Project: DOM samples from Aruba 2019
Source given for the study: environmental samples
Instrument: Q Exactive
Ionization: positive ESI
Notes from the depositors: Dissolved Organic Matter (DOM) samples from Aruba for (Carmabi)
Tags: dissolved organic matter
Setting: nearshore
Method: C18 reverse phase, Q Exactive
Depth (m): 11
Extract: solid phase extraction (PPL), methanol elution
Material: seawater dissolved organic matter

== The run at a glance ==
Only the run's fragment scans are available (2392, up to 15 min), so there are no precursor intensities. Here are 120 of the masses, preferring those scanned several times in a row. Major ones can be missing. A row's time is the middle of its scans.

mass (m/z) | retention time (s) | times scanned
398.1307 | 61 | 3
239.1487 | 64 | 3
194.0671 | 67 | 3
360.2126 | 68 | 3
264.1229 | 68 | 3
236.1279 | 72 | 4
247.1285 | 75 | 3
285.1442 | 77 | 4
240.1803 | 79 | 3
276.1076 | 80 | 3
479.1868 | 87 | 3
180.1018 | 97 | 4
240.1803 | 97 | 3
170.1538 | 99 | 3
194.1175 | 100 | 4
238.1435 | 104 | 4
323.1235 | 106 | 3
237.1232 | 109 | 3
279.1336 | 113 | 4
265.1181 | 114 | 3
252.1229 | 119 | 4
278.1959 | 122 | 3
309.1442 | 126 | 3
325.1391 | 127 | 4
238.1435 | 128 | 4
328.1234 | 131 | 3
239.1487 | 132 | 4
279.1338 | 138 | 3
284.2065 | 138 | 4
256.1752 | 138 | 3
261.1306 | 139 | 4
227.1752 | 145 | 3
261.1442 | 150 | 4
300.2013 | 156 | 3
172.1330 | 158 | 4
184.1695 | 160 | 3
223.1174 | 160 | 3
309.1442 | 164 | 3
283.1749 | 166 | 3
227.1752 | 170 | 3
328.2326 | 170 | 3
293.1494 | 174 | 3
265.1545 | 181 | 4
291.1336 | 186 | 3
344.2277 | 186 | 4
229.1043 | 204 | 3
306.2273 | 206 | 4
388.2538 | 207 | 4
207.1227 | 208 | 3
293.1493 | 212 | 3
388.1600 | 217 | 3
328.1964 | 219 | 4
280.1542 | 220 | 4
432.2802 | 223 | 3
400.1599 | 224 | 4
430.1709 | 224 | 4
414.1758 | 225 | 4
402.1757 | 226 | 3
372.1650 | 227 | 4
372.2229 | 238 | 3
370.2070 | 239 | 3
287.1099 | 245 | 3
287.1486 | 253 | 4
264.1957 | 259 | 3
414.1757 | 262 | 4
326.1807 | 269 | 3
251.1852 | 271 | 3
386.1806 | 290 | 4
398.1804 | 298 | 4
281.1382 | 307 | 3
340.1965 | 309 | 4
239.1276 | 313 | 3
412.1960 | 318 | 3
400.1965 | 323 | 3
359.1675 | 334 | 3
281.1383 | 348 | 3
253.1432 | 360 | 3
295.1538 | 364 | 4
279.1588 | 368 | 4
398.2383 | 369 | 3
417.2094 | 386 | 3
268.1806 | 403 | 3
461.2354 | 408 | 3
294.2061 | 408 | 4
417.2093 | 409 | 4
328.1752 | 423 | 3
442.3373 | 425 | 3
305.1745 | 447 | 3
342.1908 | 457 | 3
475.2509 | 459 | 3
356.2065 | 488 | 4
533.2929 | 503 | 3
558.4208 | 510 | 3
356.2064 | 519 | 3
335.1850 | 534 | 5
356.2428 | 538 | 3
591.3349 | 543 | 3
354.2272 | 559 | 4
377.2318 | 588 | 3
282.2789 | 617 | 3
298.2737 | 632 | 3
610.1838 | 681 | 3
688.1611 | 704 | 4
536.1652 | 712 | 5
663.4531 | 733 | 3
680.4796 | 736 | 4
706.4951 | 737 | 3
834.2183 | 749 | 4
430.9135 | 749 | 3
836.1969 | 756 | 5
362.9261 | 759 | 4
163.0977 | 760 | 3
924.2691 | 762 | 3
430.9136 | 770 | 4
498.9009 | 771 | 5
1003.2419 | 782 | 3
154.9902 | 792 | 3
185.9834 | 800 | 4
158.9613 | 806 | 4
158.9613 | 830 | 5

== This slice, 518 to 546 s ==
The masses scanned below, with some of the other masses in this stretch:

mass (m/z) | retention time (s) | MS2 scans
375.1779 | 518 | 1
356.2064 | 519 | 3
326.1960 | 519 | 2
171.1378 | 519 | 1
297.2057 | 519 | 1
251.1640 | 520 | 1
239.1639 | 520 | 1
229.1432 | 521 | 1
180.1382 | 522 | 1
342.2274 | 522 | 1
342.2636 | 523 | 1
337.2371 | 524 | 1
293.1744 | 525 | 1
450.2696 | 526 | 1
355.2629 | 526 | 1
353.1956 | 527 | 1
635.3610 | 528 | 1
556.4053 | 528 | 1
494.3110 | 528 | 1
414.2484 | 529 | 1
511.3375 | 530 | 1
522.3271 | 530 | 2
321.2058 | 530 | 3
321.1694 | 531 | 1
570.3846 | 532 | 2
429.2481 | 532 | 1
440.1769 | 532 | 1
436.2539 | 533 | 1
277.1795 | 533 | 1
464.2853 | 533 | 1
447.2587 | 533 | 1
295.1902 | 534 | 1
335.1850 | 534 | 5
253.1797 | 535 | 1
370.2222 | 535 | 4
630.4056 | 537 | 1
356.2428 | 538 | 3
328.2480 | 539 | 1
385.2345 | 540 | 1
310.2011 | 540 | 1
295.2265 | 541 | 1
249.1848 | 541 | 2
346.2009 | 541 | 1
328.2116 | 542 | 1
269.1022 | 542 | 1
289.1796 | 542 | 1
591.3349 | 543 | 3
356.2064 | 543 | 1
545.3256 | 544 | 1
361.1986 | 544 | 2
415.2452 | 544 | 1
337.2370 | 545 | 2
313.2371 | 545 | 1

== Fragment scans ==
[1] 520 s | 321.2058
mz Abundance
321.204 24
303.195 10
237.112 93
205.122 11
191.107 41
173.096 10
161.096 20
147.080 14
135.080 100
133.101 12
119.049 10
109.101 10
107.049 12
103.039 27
The ion is C19H29O4+. A better scan would help confirm this. (p = 0.97).
Annotated peaks: 321.204 C19H29O4+ (precursor); 237.112 C13H17O4+; 205.122 C13H17O2+; 191.107 C12H15O2+; 173.096 C12H13O+; 161.096 C11H13O+; 147.080 C10H11O+; 135.080 C9H11O+; 133.101 C10H13+; 119.049 C8H7O+; 109.101 C8H13+; 107.049 C7H7O+; 103.039 C4H7O3+

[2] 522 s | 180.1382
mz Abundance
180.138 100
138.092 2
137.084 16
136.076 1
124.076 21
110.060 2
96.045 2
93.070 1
The ion is C11H18NO+. (p = 1.00).
Annotated peaks: 180.138 C11H18NO+ (precursor); 138.092 C8H12NO+; 137.084 C8H11NO+•; 136.076 C8H10NO+; 124.076 C7H10NO+; 110.060 C6H8NO+; 96.045 C5H6NO+; 93.070 C7H9+

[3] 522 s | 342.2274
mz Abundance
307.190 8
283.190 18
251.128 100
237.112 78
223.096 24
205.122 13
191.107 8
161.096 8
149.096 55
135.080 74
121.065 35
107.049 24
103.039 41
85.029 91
Lipid: CAR 11:2;O (C18H31NO5, [M+H]+). Only the carbons, unsaturation and extra oxygens of the chain are known.
Annotated peaks: 307.190 C18H27O4+; 283.190 C16H27O4+; 161.096 C11H13O+; 149.096 C10H13O+; 135.080 C9H11O+; 121.065 C8H9O+; 107.049 C7H7O+; 103.039 C4H7O3+; 85.029 C4H5O2+

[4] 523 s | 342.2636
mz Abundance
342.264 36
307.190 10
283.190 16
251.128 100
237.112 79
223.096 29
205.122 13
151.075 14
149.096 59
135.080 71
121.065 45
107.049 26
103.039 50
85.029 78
[M+H]+ of CAR 12:1, C19H35NO4 (rule-based lipid annotation).
Annotated peaks: 342.264 C19H36NO4+ (precursor); 283.190 C16H27O4+; 151.075 C9H11O2+; 149.096 C10H13O+; 135.080 C9H11O+; 121.065 C8H9O+; 107.049 C7H7O+; 103.039 C4H7O3+; 85.029 C4H5O2+

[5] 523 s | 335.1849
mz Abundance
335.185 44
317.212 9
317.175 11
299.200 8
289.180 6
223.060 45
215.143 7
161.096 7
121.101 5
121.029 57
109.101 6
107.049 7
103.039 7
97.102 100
The ion is C19H27O5+. (p = 0.97).
Annotated peaks: 335.185 C19H27O5+ (precursor); 317.175 C19H25O4+; 289.180 C18H25O3+; 223.060 C11H11O5+; 215.143 C15H19O+; 161.096 C11H13O+; 121.101 C9H13+; 121.029 C7H5O2+; 109.101 C8H13+; 107.049 C7H7O+; 103.039 C4H7O3+; 97.102 C7H13+

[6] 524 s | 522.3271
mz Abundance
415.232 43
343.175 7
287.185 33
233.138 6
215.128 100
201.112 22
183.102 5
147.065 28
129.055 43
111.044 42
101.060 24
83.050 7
Ion C25H48NO10+, likely [M+NH4]+ of C25H44O10; structure open. (p = 0.96).
Annotated peaks: 287.185 C15H27O5+; 233.138 C11H21O5+; 215.128 C11H19O4+; 201.112 C10H17O4+; 183.102 C10H15O3+; 147.065 C6H11O4+; 129.055 C6H9O3+; 111.044 C6H7O2+; 101.060 C5H9O2+; 83.050 C5H7O+

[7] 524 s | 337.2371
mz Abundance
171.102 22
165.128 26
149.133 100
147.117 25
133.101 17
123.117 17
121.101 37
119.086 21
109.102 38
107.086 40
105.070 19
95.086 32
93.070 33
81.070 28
The ion is C20H33O4+. (p = 1.00).
Annotated peaks: 171.102 C9H15O3+; 165.128 C11H17O+; 149.133 C11H17+; 147.117 C11H15+; 133.101 C10H13+; 123.117 C9H15+; 121.101 C9H13+; 119.086 C9H11+; 109.102 C8H13+; 107.086 C8H11+; 105.070 C8H9+; 95.086 C7H11+; 93.070 C7H9+; 81.070 C6H9+

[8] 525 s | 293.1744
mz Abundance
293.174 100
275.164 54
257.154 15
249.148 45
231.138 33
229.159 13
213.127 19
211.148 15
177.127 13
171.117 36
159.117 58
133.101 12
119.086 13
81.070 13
The ion is C17H25O4+. (p = 0.99).
Annotated peaks: 293.174 C17H25O4+ (precursor); 275.164 C17H23O3+; 257.154 C17H21O2+; 249.148 C15H21O3+; 231.138 C15H19O2+; 229.159 C16H21O+; 213.127 C15H17O+; 211.148 C16H19+; 177.127 C12H17O+; 171.117 C13H15+; 159.117 C12H15+; 133.101 C10H13+; 119.086 C9H11+; 81.070 C6H9+

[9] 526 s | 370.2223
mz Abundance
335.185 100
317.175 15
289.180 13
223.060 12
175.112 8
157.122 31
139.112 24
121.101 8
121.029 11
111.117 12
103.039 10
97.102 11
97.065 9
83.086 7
Ion C19H32NO6+, likely [M+NH4]+ of C19H28O6; structure open. (p = 0.97).
Annotated peaks: 335.185 C19H27O5+; 317.175 C19H25O4+; 289.180 C18H25O3+; 175.112 C12H15O+; 157.122 C9H17O2+; 139.112 C9H15O+; 121.101 C9H13+; 121.029 C7H5O2+; 111.117 C8H15+; 103.039 C4H7O3+; 97.102 C7H13+; 97.065 C6H9O+; 83.086 C6H11+

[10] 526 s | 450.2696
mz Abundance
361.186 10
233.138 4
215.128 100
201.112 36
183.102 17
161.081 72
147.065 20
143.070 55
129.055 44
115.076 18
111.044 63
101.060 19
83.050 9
Ion C21H40NO9+, likely [M+NH4]+ of C21H36O9; structure open. (p = 0.98).
Annotated peaks: 361.186 C17H29O8+; 215.128 C11H19O4+; 201.112 C10H17O4+; 183.102 C10H15O3+; 161.081 C7H13O4+; 147.065 C6H11O4+; 143.070 C7H11O3+; 129.055 C6H9O3+; 115.076 C6H11O2+; 111.044 C6H7O2+; 101.060 C5H9O2+; 83.050 C5H7O+

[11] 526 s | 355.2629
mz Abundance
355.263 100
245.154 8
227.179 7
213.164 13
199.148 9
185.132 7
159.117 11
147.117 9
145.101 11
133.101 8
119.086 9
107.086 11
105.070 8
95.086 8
The ion is C24H35O2+. (p = 1.00). Class: Steroids and steroid derivatives.
Annotated peaks: 355.263 C24H35O2+ (precursor); 245.154 C16H21O2+; 227.179 C17H23+; 213.164 C16H21+; 199.148 C15H19+; 185.132 C14H17+; 159.117 C12H15+; 147.117 C11H15+; 145.101 C11H13+; 133.101 C10H13+; 119.086 C9H11+; 107.086 C8H11+; 105.070 C8H9+; 95.086 C7H11+

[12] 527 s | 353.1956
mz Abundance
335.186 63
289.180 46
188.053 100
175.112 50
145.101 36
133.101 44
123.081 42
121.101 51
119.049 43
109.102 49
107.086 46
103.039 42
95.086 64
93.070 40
Best ion formula, uncertain: C19H29O6+. (p = 0.84).
Annotated peaks: 335.186 C19H27O5+; 289.180 C18H25O3+; 175.112 C12H15O+; 145.101 C11H13+; 133.101 C10H13+; 123.081 C8H11O+; 121.101 C9H13+; 119.049 C8H7O+; 109.102 C8H13+; 107.086 C8H11+; 103.039 C4H7O3+; 95.086 C7H11+; 93.070 C7H9+

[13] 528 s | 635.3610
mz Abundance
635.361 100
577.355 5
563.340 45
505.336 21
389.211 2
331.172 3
Best ion formula, uncertain: C29H56NaO13+. (p = 0.78).
Candidates for C29H56O13 [M+Na]+, with the chance of each: CCCCCCCC(=O)OCCOCCOCCOCCOCCOCCOCCOCCOCCOCCC(=O)O, p=40%; CCCCC(CC)C(=O)OCCOCCOCCOCCOCCOCCOCCOCCOCCOCCC(=O)O, p=10%; CCCCCCCCC(=O)OCCOCCOCCOCCOCCOCCOCCOCCOCCOCC(=O)O, p=7%; C=CC(=O)OCCOCCOCCOCCOCCOCCOCCOCCOCCOCCOCCOCCCC, p=3%; something else, p=40%
Annotated peaks: 635.361 C29H56NaO13+ (precursor); 577.355 C27H54NaO11+; 563.340 C26H52NaO11+; 505.336 C24H50NaO9+

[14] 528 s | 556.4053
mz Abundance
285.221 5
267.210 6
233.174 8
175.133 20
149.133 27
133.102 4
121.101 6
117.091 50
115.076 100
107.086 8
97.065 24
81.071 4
Ion C27H58NO10+, likely [M+NH4]+ of C27H54O10; structure open. (p = 0.92).
Annotated peaks: 285.221 C20H29O+; 267.210 C20H27+; 233.174 C12H25O4+; 175.133 C9H19O3+; 149.133 C11H17+; 133.102 C10H13+; 121.101 C9H13+; 117.091 C6H13O2+; 115.076 C6H11O2+; 107.086 C8H11+; 97.065 C6H9O+; 81.071 C6H9+

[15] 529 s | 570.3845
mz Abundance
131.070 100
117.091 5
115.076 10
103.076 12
Candidate ion formulas, none certain: C27H56NO11+, score 0.82. The first would be C27H52O11 as [M+NH4]+. Assuming C27H56NO11+: assigned product ions: 131.070 C6H11O3+, 117.091 C6H13O2+, 115.076 C6H11O2+, 103.076 C5H11O2+. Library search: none.

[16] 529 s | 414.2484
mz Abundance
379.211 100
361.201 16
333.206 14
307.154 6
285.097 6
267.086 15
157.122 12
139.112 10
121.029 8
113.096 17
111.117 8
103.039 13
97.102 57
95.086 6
Ion C21H36NO7+, likely [M+NH4]+ of C21H32O7; structure open. (p = 0.99).
Annotated peaks: 379.211 C21H31O6+; 361.201 C21H29O5+; 333.206 C20H29O4+; 285.097 C13H17O7+; 157.122 C9H17O2+; 139.112 C9H15O+; 121.029 C7H5O2+; 113.096 C7H13O+; 111.117 C8H15+; 103.039 C4H7O3+; 97.102 C7H13+; 95.086 C7H11+

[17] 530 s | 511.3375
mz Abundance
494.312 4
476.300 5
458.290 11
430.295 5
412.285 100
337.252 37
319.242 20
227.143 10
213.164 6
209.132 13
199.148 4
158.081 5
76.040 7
Ion C27H47N2O7+, likely [M+NH4]+ of C27H43NO7; structure open. (p = 0.98). Class: Steroids and steroid derivatives.
Annotated peaks: 494.312 C27H44NO7+; 476.300 C27H42NO6+; 458.290 C27H40NO5+; 430.295 C26H40NO4+; 412.285 C26H38NO3+; 337.252 C24H33O+; 319.242 C24H31+; 227.143 C16H19O+; 213.164 C16H21+; 209.132 C16H17+; 199.148 C15H19+; 158.081 C7H12NO3+; 76.040 C2H6NO2+

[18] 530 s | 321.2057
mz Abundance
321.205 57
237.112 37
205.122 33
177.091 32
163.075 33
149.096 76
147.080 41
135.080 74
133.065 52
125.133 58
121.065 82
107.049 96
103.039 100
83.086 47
The ion is C19H29O4+. (p = 0.99).
Annotated peaks: 321.205 C19H29O4+ (precursor); 237.112 C13H17O4+; 205.122 C13H17O2+; 177.091 C11H13O2+; 163.075 C10H11O2+; 149.096 C10H13O+; 147.080 C10H11O+; 135.080 C9H11O+; 133.065 C9H9O+; 125.133 C9H17+; 121.065 C8H9O+; 107.049 C7H7O+; 103.039 C4H7O3+; 83.086 C6H11+

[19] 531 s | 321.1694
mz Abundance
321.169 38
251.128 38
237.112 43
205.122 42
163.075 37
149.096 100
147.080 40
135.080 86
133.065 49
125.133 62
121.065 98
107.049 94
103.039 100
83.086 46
The ion is C18H25O5+. (p = 0.97).
Annotated peaks: 321.169 C18H25O5+ (precursor); 251.128 C14H19O4+; 237.112 C13H17O4+; 205.122 C13H17O2+; 163.075 C10H11O2+; 149.096 C10H13O+; 147.080 C10H11O+; 135.080 C9H11O+; 133.065 C9H9O+; 125.133 C9H17+; 121.065 C8H9O+; 107.049 C7H7O+; 103.039 C4H7O3+; 83.086 C6H11+

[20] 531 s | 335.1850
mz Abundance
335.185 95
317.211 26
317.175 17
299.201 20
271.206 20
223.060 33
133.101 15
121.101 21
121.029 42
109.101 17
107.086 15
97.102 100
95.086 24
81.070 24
The ion is C19H27O5+. (p = 0.97).
Annotated peaks: 335.185 C19H27O5+ (precursor); 317.175 C19H25O4+; 223.060 C11H11O5+; 133.101 C10H13+; 121.101 C9H13+; 121.029 C7H5O2+; 109.101 C8H13+; 107.086 C8H11+; 97.102 C7H13+; 95.086 C7H11+; 81.070 C6H9+

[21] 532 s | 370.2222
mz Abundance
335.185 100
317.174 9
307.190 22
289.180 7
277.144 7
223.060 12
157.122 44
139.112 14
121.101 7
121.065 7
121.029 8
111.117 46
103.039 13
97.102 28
Ion C19H32NO6+, likely [M+NH4]+ of C19H28O6; structure open. (p = 0.96).
Annotated peaks: 335.185 C19H27O5+; 317.174 C19H25O4+; 307.190 C18H27O4+; 289.180 C18H25O3+; 277.144 C16H21O4+; 157.122 C9H17O2+; 139.112 C9H15O+; 121.101 C9H13+; 121.065 C8H9O+; 121.029 C7H5O2+; 111.117 C8H15+; 103.039 C4H7O3+; 97.102 C7H13+

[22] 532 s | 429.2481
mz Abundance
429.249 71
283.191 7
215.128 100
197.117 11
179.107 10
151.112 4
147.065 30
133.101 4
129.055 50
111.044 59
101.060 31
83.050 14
The ion is C22H37O8+. (p = 0.99).
Annotated peaks: 429.249 C22H37O8+ (precursor); 283.191 C16H27O4+; 215.128 C11H19O4+; 197.117 C11H17O3+; 179.107 C11H15O2+; 151.112 C10H15O+; 147.065 C6H11O4+; 133.101 C10H13+; 129.055 C6H9O3+; 111.044 C6H7O2+; 101.060 C5H9O2+; 83.050 C5H7O+

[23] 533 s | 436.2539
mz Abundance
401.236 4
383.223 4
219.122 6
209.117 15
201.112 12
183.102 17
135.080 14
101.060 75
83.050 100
Ion C20H38NO9+, likely [M+NH4]+ of C20H34O9; structure open. (p = 0.96).
Annotated peaks: 219.122 C10H19O5+; 209.117 C12H17O3+; 201.112 C10H17O4+; 183.102 C10H15O3+; 135.080 C9H11O+; 101.060 C5H9O2+; 83.050 C5H7O+

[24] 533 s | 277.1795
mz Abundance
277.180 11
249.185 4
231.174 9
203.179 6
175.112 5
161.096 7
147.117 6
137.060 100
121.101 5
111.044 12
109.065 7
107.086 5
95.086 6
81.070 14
The ion is C17H25O3+. (p = 1.00).
Annotated peaks: 277.180 C17H25O3+ (precursor); 249.185 C16H25O2+; 231.174 C16H23O+; 203.179 C15H23+; 175.112 C12H15O+; 161.096 C11H13O+; 147.117 C11H15+; 137.060 C8H9O2+; 121.101 C9H13+; 111.044 C6H7O2+; 109.065 C7H9O+; 107.086 C8H11+; 95.086 C7H11+; 81.070 C6H9+

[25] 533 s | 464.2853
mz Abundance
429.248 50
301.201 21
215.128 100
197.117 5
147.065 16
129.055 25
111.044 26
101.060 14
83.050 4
Ion C22H42NO9+, likely [M+NH4]+ of C22H38O9; structure open. (p = 0.99). Class: Carboxylic acids and derivatives.
Annotated peaks: 429.248 C22H37O8+; 301.201 C16H29O5+; 215.128 C11H19O4+; 197.117 C11H17O3+; 147.065 C6H11O4+; 129.055 C6H9O3+; 111.044 C6H7O2+; 101.060 C5H9O2+; 83.050 C5H7O+

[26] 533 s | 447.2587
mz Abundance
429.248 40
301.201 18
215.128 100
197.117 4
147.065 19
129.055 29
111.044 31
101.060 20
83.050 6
Appears at about the same time as scan 25, and the two masses fit one molecule, C22H38O9, as [M+NH4]+ there and [M+H]+ here. The ion is then C22H39O9+.
Annotated peaks: 429.248 C22H37O8+; 301.201 C16H29O5+; 215.128 C11H19O4+; 197.117 C11H17O3+; 147.065 C6H11O4+; 129.055 C6H9O3+; 111.044 C6H7O2+; 101.060 C5H9O2+; 83.050 C5H7O+

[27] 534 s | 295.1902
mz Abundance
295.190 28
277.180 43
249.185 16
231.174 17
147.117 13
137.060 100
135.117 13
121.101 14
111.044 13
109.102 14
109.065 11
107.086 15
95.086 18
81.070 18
Ion C17H27O4+, likely [M+H]+ of C17H26O4; structure open. (p = 0.83).
Annotated peaks: 295.190 C17H27O4+ (precursor); 277.180 C17H25O3+; 249.185 C16H25O2+; 231.174 C16H23O+; 147.117 C11H15+; 137.060 C8H9O2+; 135.117 C10H15+; 121.101 C9H13+; 111.044 C6H7O2+; 109.102 C8H13+; 109.065 C7H9O+; 107.086 C8H11+; 95.086 C7H11+; 81.070 C6H9+

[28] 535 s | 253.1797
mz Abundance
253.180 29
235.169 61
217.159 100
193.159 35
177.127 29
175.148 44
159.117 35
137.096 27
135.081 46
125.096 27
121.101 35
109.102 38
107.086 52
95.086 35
The ion is C15H25O3+. (p = 1.00).
Annotated peaks: 253.180 C15H25O3+ (precursor); 235.169 C15H23O2+; 217.159 C15H21O+; 193.159 C13H21O+; 177.127 C12H17O+; 175.148 C13H19+; 159.117 C12H15+; 137.096 C9H13O+; 135.081 C9H11O+; 125.096 C8H13O+; 121.101 C9H13+; 109.102 C8H13+; 107.086 C8H11+; 95.086 C7H11+

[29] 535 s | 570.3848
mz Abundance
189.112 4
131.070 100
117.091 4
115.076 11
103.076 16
Candidate ion formulas, none certain: C27H56NO11+, score 0.69. The first would be C27H52O11 as [M+NH4]+. Assuming C27H56NO11+: peaks explained: 189.112 C9H17O4+, 131.070 C6H11O3+, 117.091 C6H13O2+, 115.076 C6H11O2+, 103.076 C5H11O2+. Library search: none.

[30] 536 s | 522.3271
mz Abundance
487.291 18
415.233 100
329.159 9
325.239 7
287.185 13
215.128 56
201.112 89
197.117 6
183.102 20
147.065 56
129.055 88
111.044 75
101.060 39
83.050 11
Ion C25H48NO10+, likely [M+NH4]+ of C25H44O10; structure open. (p = 0.96).
Annotated peaks: 487.291 C25H43O9+; 325.239 C19H33O4+; 287.185 C15H27O5+; 215.128 C11H19O4+; 201.112 C10H17O4+; 197.117 C11H17O3+; 183.102 C10H15O3+; 147.065 C6H11O4+; 129.055 C6H9O3+; 111.044 C6H7O2+; 101.060 C5H9O2+; 83.050 C5H7O+

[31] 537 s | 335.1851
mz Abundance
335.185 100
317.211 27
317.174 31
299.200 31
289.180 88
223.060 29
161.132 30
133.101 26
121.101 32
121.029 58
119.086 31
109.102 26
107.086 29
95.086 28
The ion is C19H27O5+. (p = 0.98).
Annotated peaks: 335.185 C19H27O5+ (precursor); 317.174 C19H25O4+; 289.180 C18H25O3+; 223.060 C11H11O5+; 161.132 C12H17+; 133.101 C10H13+; 121.101 C9H13+; 121.029 C7H5O2+; 119.086 C9H11+; 109.102 C8H13+; 107.086 C8H11+; 95.086 C7H11+

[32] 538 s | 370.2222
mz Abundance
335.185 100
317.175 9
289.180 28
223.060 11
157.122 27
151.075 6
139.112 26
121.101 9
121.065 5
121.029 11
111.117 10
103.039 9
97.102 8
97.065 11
Ion C19H32NO6+, likely [M+NH4]+ of C19H28O6; structure open. (p = 0.97).
Annotated peaks: 335.185 C19H27O5+; 317.175 C19H25O4+; 289.180 C18H25O3+; 157.122 C9H17O2+; 151.075 C9H11O2+; 139.112 C9H15O+; 121.101 C9H13+; 121.065 C8H9O+; 121.029 C7H5O2+; 111.117 C8H15+; 103.039 C4H7O3+; 97.102 C7H13+; 97.065 C6H9O+

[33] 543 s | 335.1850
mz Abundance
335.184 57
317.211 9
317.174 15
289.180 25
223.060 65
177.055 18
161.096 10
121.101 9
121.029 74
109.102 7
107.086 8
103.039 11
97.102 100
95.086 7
The ion is C19H27O5+. (p = 0.97).
Annotated peaks: 335.184 C19H27O5+ (precursor); 317.174 C19H25O4+; 289.180 C18H25O3+; 223.060 C11H11O5+; 177.055 C10H9O3+; 161.096 C11H13O+; 121.101 C9H13+; 121.029 C7H5O2+; 109.102 C8H13+; 107.086 C8H11+; 103.039 C4H7O3+; 97.102 C7H13+; 95.086 C7H11+

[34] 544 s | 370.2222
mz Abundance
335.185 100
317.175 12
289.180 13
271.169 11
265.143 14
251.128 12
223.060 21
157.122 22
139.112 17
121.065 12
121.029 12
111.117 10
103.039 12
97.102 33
Ion C19H32NO6+, likely [M+NH4]+ of C19H28O6; structure open. (p = 0.95).
Annotated peaks: 335.185 C19H27O5+; 317.175 C19H25O4+; 289.180 C18H25O3+; 271.169 C18H23O2+; 265.143 C15H21O4+; 251.128 C14H19O4+; 157.122 C9H17O2+; 139.112 C9H15O+; 121.065 C8H9O+; 121.029 C7H5O2+; 111.117 C8H15+; 103.039 C4H7O3+; 97.102 C7H13+

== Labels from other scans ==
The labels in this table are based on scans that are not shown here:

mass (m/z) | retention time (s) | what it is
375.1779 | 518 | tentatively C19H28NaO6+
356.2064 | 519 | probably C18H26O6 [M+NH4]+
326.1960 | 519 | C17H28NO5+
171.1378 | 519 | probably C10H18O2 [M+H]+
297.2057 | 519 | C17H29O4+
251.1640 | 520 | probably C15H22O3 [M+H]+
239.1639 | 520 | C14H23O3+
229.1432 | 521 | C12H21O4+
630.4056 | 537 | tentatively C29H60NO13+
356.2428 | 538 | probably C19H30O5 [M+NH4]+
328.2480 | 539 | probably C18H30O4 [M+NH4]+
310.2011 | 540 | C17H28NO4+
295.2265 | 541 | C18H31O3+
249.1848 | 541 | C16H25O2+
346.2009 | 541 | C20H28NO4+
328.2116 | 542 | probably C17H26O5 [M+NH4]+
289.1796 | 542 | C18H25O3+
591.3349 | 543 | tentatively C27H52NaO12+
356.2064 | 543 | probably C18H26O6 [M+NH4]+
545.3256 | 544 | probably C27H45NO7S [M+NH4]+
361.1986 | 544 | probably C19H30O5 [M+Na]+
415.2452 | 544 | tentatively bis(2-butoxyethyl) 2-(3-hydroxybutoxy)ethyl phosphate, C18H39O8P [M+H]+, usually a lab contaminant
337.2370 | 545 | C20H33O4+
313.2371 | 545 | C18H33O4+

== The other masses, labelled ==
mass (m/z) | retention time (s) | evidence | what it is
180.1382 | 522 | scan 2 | C11H18NO+
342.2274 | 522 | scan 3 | CAR 11:2;O, C18H31NO5 [M+H]+
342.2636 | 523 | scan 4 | CAR 12:1, C19H35NO4 [M+H]+
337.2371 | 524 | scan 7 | C20H33O4+
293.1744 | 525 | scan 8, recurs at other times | C17H25O4+ (perhaps background, or a peak's tail)
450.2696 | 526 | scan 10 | probably C21H36O9 [M+NH4]+
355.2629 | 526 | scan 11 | C24H35O2+
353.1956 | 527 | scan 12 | tentatively C19H29O6+
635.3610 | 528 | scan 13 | tentatively C29H56NaO13+
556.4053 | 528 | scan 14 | probably C27H54O10 [M+NH4]+
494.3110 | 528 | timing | probably [M+H]+ of the molecule that gives 511.3375 (C27H43NO7)
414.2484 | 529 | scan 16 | probably C21H32O7 [M+NH4]+
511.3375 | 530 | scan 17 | probably C27H43NO7 [M+NH4]+
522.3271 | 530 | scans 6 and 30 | probably C25H44O10 [M+NH4]+
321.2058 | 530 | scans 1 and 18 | probably C19H29O4+
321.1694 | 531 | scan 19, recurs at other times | C18H25O5+ (perhaps background, or a peak's tail)
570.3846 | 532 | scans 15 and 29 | unknown
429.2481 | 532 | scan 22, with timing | probably [M+H-H2O]+ of the molecule that gives 447.2587 (C22H38O9)
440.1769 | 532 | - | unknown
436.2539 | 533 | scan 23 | probably C20H34O9 [M+NH4]+
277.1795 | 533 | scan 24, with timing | probably [M+H-H2O]+ of the molecule that gives 295.1902 (C17H26O4)
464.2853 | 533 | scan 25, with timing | probably [M+NH4]+ of the molecule that gives 447.2587 (C22H38O9)
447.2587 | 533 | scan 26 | probably C22H38O9 [M+H]+
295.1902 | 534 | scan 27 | probably C17H26O4 [M+H]+
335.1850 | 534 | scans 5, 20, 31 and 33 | C19H27O5+
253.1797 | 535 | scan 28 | C15H25O3+
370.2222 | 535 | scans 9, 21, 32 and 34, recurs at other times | probably C19H28O6 [M+NH4]+ (perhaps background, or a peak's tail)
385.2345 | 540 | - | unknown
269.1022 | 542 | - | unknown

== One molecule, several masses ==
- At 530 s, 2 masses probably come from one molecule, C27H43NO7: 511.3375 [M+NH4]+ and 494.3110 [M+H]+.
- At 533 s, 3 masses probably come from one molecule, C22H38O9: 447.2587 [M+H]+, 464.2853 [M+NH4]+ and 429.2481 [M+H-H2O]+.
- At 534 s, 2 masses probably come from one molecule, C17H26O4: 295.1902 [M+H]+ and 277.1795 [M+H-H2O]+.